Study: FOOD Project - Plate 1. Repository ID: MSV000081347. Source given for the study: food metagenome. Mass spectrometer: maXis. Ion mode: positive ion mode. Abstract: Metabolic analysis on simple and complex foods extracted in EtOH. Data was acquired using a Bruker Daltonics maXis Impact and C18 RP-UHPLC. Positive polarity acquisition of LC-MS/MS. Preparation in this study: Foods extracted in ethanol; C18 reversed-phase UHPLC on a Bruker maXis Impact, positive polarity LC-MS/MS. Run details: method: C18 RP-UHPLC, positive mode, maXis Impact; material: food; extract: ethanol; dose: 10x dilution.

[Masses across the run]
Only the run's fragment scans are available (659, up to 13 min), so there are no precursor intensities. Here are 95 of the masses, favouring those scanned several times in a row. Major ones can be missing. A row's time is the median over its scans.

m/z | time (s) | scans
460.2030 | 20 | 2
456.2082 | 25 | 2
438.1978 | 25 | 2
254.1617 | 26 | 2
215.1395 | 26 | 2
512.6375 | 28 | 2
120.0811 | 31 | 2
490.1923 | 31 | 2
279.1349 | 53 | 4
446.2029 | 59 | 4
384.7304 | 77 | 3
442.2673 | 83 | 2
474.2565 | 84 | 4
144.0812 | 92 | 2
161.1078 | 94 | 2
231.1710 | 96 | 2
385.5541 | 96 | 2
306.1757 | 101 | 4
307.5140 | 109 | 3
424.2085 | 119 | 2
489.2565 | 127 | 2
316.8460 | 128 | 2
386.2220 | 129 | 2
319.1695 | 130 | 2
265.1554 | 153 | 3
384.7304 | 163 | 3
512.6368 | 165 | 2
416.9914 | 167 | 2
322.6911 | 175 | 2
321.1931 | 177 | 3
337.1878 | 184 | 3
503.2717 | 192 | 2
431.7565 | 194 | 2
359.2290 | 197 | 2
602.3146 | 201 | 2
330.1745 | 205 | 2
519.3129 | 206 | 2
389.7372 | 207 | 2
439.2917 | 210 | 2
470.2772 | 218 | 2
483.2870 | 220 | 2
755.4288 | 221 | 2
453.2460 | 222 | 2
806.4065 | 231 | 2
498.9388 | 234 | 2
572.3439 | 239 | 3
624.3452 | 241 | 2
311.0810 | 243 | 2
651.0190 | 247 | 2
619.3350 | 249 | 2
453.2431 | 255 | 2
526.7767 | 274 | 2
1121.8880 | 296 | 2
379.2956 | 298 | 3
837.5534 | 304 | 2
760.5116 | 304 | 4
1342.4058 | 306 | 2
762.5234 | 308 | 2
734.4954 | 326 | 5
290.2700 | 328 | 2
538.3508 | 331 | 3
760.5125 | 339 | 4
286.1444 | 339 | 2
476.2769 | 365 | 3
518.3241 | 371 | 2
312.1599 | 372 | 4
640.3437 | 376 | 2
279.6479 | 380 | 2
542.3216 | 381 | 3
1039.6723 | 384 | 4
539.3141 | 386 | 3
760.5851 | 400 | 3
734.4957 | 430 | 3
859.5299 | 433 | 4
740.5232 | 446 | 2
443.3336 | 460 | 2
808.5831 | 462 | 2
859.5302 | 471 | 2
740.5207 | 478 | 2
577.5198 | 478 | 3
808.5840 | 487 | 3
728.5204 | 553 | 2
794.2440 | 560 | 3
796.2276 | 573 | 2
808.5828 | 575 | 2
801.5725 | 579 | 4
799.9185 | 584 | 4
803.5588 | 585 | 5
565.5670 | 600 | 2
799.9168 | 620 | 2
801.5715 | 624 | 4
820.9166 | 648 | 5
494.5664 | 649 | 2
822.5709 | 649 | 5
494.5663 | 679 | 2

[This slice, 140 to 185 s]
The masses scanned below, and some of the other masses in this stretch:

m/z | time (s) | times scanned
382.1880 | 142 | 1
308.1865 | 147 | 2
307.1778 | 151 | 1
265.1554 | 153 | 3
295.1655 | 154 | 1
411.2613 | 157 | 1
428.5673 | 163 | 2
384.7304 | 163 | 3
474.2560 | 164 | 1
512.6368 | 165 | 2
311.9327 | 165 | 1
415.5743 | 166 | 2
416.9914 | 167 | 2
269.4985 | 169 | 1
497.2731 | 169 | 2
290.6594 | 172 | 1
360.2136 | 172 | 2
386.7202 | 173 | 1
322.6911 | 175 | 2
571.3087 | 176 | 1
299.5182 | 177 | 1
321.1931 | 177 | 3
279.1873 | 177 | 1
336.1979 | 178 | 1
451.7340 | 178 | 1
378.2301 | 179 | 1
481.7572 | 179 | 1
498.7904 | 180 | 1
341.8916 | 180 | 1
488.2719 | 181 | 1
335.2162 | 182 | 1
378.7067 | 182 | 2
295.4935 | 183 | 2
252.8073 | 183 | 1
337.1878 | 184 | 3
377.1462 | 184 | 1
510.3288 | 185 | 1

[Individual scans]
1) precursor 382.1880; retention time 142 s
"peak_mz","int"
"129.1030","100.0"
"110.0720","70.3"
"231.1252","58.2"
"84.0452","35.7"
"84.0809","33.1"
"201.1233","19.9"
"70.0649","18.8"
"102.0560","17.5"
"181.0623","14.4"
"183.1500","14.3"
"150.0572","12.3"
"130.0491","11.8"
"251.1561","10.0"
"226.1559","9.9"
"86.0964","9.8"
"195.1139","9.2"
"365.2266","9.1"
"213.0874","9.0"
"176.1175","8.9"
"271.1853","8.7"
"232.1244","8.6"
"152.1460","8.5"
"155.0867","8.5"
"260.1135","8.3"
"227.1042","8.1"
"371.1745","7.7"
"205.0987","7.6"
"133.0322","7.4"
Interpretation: By mass alone: 155.0867 C12H11+, 129.1030 C6H13N2O+, 102.0560 C4H8NO2+, 86.0964 C5H12N+, 84.0809 C5H10N+, 84.0452 C4H6NO+, 70.0649 C4H8N+. Formula candidates: C20H24N5O3+ 0.35.

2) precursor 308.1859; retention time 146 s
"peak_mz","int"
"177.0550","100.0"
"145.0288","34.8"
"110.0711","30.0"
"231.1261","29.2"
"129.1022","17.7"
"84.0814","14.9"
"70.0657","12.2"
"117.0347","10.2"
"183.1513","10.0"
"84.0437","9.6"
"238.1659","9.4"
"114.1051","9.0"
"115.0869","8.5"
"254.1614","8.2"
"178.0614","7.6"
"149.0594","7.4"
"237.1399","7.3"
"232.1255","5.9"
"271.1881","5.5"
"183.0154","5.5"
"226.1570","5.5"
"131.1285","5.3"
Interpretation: Tentative composition C17H26NO4+. Class: Cinnamic acids and derivatives.
Assigned peaks:
  70.0657 = C4H8N+
  84.0437 = C4H6NO+
  84.0814 = C5H10N+
  117.0347 = C8H5O+
  145.0288 = C9H5O2+
  149.0594 = C9H9O2+
  177.0550 = C10H9O3+
  231.1261 = C14H17NO2+•

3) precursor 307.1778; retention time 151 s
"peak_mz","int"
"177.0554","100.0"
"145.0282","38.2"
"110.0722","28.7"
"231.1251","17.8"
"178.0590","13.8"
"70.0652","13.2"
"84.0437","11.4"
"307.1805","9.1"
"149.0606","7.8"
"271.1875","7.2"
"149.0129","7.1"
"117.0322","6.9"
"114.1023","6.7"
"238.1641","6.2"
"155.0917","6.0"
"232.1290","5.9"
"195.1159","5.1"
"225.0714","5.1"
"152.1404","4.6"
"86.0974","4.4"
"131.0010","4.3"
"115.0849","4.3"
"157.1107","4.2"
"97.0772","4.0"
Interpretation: Likely Feruloyl agmatine, COc1cc(C=CC(=O)NCCCCNC(=N)N)ccc1O (C15H22N4O3, [M+H]+). Class: Cinnamic acids and derivatives.
Assigned peaks:
  70.0652 = C4H8N+
  84.0437 = C4H6NO+
  86.0974 = C5H12N+
  97.0772 = C5H9N2+
  110.0722 = C5H8N3+
  114.1023 = C5H12N3+ from *CCCCNC(=N)N
  145.0282 = C9H5O2+
  149.0606 = C9H9O2+ from *C=Cc1ccc(O)c(OC)c1
  177.0554 = C10H9O3+ feruloyl acylium
  231.1251 = C12H15N4O+ (loss of C3H8O2)
  307.1805 = precursor
Chance of each structure for C15H22N4O3 [M+H]+:
  Feruloyl agmatine, COc1cc(C=CC(=O)NCCCCNC(=N)N)ccc1O (79%)
  none of these (21%)

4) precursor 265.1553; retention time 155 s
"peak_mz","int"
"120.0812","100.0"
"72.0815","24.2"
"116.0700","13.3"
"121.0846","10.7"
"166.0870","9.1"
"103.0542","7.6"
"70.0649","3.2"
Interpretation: Likely formula C14H20N2O3 ([M+H]+, ion C14H21N2O3+). Class: Carboxylic acids and derivatives.
Assigned peaks:
  72.0815 = C4H10N+
  103.0542 = C8H7+
  116.0700 = C5H10NO2+
  120.0812 = C8H10N+
  166.0870 = C9H12NO2+ (loss of C5H9NO)
Chance of each structure for C14H20N2O3 [M+H]+:
  Valylphenylalanine, CC(C)C(N)C(=O)NC(Cc1ccccc1)C(=O)O (10%)
  none of these (90%)

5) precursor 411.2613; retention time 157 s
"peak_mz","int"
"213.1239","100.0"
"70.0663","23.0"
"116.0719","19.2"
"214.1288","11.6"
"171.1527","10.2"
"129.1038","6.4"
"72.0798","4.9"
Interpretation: [M+H]+ of C20H34N4O5; probably CC(C)C(N)C(=O)NC(C(=O)N1CCCC1C(=O)N1CCCC1C(=O)O)C(C)C or a near isomer. Class: Polypeptides.
Assigned peaks:
  70.0663 = C4H8N+
  116.0719 = C5H10NO2+
  213.1239 = C10H17N2O3+

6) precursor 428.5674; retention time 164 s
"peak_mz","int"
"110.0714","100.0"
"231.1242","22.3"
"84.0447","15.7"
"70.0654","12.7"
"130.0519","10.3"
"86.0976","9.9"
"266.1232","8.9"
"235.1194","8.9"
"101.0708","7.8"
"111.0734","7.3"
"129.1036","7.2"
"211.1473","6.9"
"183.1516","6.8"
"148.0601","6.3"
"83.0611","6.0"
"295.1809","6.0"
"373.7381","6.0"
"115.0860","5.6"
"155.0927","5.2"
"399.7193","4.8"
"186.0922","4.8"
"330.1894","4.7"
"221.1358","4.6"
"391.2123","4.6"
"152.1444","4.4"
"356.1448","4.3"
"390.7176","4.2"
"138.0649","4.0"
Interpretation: By mass alone: 155.0927 C6H11N4O+, 115.0860 C5H11N2O+, 101.0708 C4H9N2O+, 86.0976 C5H12N+, 84.0447 C4H6NO+, 83.0611 C4H7N2+, 70.0654 C4H8N+.

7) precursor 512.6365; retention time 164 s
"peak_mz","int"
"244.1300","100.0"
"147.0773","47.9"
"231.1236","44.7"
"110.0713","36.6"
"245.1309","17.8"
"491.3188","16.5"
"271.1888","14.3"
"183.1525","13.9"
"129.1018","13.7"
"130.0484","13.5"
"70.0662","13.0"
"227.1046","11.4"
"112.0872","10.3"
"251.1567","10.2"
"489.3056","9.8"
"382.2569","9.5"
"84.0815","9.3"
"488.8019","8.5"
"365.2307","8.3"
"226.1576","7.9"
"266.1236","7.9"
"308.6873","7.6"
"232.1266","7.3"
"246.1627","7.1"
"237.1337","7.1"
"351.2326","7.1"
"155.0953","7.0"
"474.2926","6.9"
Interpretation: By mass alone: 84.0815 C5H10N+, 70.0662 C4H8N+.

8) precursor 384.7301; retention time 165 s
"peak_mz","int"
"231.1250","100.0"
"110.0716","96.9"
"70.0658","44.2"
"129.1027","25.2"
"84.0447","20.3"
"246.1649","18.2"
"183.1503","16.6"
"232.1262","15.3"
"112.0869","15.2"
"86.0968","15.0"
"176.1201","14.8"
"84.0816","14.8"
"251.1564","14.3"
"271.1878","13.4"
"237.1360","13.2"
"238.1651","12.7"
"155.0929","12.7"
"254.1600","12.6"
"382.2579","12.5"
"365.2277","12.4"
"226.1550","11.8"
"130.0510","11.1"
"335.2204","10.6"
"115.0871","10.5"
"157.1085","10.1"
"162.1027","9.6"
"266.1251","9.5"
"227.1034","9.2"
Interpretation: By mass alone: 157.1085 C6H13N4O+, 130.0510 C5H8NO3+, 115.0871 C5H11N2O+, 112.0869 C5H10N3+, 86.0968 C5H12N+, 84.0816 C5H10N+, 84.0447 C4H6NO+, 70.0658 C4H8N+.

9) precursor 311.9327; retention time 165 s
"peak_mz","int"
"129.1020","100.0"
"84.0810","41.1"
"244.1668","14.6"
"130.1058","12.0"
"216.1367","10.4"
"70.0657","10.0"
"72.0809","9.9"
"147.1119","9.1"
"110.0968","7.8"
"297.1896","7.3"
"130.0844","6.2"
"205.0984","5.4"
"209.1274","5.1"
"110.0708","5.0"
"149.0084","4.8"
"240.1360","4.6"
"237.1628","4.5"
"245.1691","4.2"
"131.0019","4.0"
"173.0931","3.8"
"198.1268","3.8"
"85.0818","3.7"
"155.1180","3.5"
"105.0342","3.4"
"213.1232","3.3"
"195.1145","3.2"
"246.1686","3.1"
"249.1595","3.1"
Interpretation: By mass alone: 110.0968 C7H12N+, 84.0810 C5H10N+, 72.0809 C4H10N+, 70.0657 C4H8N+.

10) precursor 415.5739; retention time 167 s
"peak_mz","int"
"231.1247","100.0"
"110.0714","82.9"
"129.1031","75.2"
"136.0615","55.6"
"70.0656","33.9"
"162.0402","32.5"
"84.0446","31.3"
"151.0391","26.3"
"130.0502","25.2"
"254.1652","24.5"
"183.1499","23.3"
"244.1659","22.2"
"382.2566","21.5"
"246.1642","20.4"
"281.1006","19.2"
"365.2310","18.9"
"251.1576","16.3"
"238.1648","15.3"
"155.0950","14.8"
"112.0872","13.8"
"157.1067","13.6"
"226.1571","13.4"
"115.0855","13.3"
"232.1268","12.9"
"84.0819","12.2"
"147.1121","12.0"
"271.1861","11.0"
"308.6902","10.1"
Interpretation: By mass alone: 147.1121 C6H15N2O2+, 130.0502 C5H8NO3+, 129.1031 C6H13N2O+, 84.0819 C5H10N+, 84.0446 C4H6NO+, 70.0656 C4H8N+.

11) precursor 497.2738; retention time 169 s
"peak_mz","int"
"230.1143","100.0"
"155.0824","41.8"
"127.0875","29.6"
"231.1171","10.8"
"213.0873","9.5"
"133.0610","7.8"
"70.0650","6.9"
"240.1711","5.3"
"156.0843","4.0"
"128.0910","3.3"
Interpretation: Tentatively CCC(C)C(NC(=O)C1CCCN1C(=O)CN)C(=O)N1CCCC1C(=O)NC(CC(N)=O)C(=O)O or a related isomer (C22H36N6O7, [M+H]+). Class: Polypeptides.
Assigned peaks:
  70.0650 = C4H8N+
  127.0875 = C6H11N2O+
  133.0610 = C4H9N2O3+
  155.0824 = C7H11N2O2+
  213.0873 = C9H13N2O4+
  230.1143 = C9H16N3O4+
  240.1711 = C12H22N3O2+

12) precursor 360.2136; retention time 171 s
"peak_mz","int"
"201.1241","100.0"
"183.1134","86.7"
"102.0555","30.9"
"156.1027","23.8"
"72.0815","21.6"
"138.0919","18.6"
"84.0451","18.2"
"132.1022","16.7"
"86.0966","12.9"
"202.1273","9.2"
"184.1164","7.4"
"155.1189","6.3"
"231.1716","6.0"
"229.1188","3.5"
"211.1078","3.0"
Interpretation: Tentatively Glu-Val-Leu, CC(C)CC(NC(=O)C(NC(=O)C(N)CCC(=O)O)C(C)C)C(=O)O or a related isomer (C16H29N3O6, [M+H]+).
Assigned peaks:
  72.0815 = C4H10N+
  84.0451 = C4H6NO+
  86.0966 = C5H12N+
  102.0555 = C4H8NO2+
  132.1022 = C6H14NO2+
  138.0919 = C8H12NO+
  155.1189 = C8H15N2O+
  156.1027 = C8H14NO2+
  183.1134 = C9H15N2O2+
  201.1241 = C9H17N2O3+
  231.1716 = C11H23N2O3+
Chance of each structure for C16H29N3O6 [M+H]+:
  Glu-Val-Leu, CC(C)CC(NC(=O)C(NC(=O)C(N)CCC(=O)O)C(C)C)C(=O)O (32%)
  Glu-Val-Ile, CCC(C)C(NC(=O)C(NC(=O)C(N)CCC(=O)O)C(C)C)C(=O)O (11%)
  none of these (57%)

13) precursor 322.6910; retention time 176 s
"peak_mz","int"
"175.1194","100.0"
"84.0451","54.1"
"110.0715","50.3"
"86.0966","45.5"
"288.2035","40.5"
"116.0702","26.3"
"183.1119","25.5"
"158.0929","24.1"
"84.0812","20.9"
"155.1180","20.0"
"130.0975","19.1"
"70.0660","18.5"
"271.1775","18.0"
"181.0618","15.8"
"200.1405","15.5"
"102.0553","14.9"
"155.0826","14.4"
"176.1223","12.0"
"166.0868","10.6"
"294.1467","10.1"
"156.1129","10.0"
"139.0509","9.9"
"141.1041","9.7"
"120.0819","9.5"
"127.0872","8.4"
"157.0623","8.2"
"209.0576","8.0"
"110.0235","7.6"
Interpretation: By mass alone: 120.0819 C8H10N+, 116.0702 C5H10NO2+, 110.0235 C5H4NO2+, 102.0553 C4H8NO2+, 86.0966 C5H12N+, 84.0812 C5H10N+, 84.0451 C4H6NO+, 70.0660 C4H8N+.

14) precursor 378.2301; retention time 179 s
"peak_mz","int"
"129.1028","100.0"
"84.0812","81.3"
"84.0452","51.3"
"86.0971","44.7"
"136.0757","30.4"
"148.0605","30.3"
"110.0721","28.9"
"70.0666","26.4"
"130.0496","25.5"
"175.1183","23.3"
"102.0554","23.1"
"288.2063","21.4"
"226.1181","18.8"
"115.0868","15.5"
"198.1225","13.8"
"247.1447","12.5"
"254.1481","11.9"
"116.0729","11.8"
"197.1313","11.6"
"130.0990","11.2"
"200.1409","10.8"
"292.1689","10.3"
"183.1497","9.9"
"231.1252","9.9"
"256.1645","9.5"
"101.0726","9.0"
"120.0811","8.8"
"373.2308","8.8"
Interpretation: By mass alone: 130.0496 C5H8NO3+, 120.0811 C8H10N+, 115.0868 C5H11N2O+, 102.0554 C4H8NO2+, 86.0971 C5H12N+, 84.0812 C5H10N+, 84.0452 C4H6NO+.

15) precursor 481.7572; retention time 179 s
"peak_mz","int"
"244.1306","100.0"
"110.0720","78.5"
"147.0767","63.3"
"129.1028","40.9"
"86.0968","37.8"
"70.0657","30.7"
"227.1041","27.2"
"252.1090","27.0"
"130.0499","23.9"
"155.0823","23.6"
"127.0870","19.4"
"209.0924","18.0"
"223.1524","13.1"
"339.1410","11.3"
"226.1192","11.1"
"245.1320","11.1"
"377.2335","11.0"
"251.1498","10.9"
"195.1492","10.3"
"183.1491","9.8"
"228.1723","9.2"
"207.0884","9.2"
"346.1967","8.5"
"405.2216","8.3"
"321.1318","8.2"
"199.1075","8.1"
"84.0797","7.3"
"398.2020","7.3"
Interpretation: By mass alone: 147.0767 C5H11N2O3+, 130.0499 C5H8NO3+, 86.0968 C5H12N+, 70.0657 C4H8N+.

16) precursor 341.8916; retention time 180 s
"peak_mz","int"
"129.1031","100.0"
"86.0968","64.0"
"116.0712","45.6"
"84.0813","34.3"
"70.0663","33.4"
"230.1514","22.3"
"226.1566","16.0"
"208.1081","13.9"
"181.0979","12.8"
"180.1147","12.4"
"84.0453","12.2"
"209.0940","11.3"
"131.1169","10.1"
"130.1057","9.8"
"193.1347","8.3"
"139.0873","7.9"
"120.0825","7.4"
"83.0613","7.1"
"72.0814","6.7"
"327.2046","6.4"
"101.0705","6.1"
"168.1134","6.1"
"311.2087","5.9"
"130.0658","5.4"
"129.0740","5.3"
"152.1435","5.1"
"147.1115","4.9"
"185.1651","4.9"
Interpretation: By mass alone: 139.0873 C7H11N2O+, 130.0658 C9H8N+, 129.1031 C6H13N2O+, 116.0712 C5H10NO2+, 101.0705 C4H9N2O+, 86.0968 C5H12N+, 84.0813 C5H10N+, 84.0453 C4H6NO+, 83.0613 C4H7N2+, 72.0814 C4H10N+, 70.0663 C4H8N+.

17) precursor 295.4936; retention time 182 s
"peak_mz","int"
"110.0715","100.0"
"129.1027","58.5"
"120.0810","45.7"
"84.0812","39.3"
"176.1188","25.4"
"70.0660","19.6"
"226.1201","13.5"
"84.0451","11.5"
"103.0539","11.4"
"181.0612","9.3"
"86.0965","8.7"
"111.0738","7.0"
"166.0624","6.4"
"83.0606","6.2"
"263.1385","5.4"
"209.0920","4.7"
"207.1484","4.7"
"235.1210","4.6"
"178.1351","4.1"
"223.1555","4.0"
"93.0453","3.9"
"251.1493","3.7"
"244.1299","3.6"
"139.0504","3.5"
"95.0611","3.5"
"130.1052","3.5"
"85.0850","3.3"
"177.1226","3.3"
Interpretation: By mass alone: 86.0965 C5H12N+, 84.0812 C5H10N+, 84.0451 C4H6NO+, 83.0606 C4H7N2+, 70.0660 C4H8N+.

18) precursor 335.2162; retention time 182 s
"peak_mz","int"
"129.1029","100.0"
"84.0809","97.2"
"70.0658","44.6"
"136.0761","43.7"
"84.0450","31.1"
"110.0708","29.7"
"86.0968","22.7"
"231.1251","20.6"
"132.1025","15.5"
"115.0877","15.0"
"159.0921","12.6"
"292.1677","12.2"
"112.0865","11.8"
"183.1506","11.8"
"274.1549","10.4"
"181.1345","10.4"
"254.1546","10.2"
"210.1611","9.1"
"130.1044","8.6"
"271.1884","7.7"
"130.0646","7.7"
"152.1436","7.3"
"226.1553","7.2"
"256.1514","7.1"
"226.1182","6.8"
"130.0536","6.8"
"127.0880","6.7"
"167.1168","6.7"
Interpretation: By mass alone: 159.0921 C10H11N2+, 152.1436 C10H18N+, 129.1029 C6H13N2O+, 115.0877 C5H11N2O+, 112.0865 C5H10N3+, 110.0708 C5H8N3+, 86.0968 C5H12N+, 84.0809 C5H10N+, 84.0450 C4H6NO+, 70.0658 C4H8N+.

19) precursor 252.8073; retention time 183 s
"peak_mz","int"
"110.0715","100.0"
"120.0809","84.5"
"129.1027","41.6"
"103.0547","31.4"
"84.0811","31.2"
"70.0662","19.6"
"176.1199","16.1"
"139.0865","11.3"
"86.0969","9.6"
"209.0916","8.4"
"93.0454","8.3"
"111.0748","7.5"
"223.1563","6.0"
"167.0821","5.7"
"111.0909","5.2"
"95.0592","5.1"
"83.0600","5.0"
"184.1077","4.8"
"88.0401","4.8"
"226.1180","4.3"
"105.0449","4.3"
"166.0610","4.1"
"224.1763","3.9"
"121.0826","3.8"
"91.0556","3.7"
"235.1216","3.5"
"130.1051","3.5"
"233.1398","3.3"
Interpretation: Not annotated.

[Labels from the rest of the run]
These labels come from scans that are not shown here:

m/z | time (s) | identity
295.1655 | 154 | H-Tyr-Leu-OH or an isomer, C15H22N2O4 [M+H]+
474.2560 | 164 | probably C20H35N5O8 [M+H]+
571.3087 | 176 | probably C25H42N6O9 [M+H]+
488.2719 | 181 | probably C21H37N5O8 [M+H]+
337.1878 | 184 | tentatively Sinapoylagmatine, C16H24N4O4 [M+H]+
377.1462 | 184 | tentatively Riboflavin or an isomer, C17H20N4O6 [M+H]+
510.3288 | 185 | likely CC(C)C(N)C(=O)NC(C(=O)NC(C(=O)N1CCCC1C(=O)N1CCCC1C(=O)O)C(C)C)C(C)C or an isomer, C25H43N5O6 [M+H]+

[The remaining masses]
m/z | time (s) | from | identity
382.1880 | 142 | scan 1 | unknown
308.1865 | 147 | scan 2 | tentatively C17H26NO4+
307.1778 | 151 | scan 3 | likely Feruloyl agmatine, C15H22N4O3 [M+H]+
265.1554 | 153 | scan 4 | probably C14H20N2O3 [M+H]+
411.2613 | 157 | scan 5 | likely CC(C)C(N)C(=O)NC(C(=O)N1CCCC1C(=O)N1CCCC1C(=O)O)C(C)C or an isomer, C20H34N4O5 [M+H]+
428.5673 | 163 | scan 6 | unknown
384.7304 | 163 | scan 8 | unknown
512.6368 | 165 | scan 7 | unknown
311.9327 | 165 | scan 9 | unknown
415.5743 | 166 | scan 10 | unknown
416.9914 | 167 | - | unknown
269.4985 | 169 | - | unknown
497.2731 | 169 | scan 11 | tentatively CCC(C)C(NC(=O)C1CCCN1C(=O)CN)C(=O)N1CCCC1C(=O)NC(CC(N)=O)C(=O)O or an isomer, C22H36N6O7 [M+H]+
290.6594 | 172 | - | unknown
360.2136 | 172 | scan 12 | tentatively Glu-Val-Leu or an isomer, C16H29N3O6 [M+H]+
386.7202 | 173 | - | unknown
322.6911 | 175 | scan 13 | unknown
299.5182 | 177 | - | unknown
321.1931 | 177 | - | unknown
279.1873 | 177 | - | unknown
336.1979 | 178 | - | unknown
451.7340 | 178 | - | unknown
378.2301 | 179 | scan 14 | unknown
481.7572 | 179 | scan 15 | unknown
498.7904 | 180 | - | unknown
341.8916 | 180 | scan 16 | unknown
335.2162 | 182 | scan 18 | unknown
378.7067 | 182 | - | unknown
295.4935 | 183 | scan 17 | unknown
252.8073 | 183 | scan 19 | unknown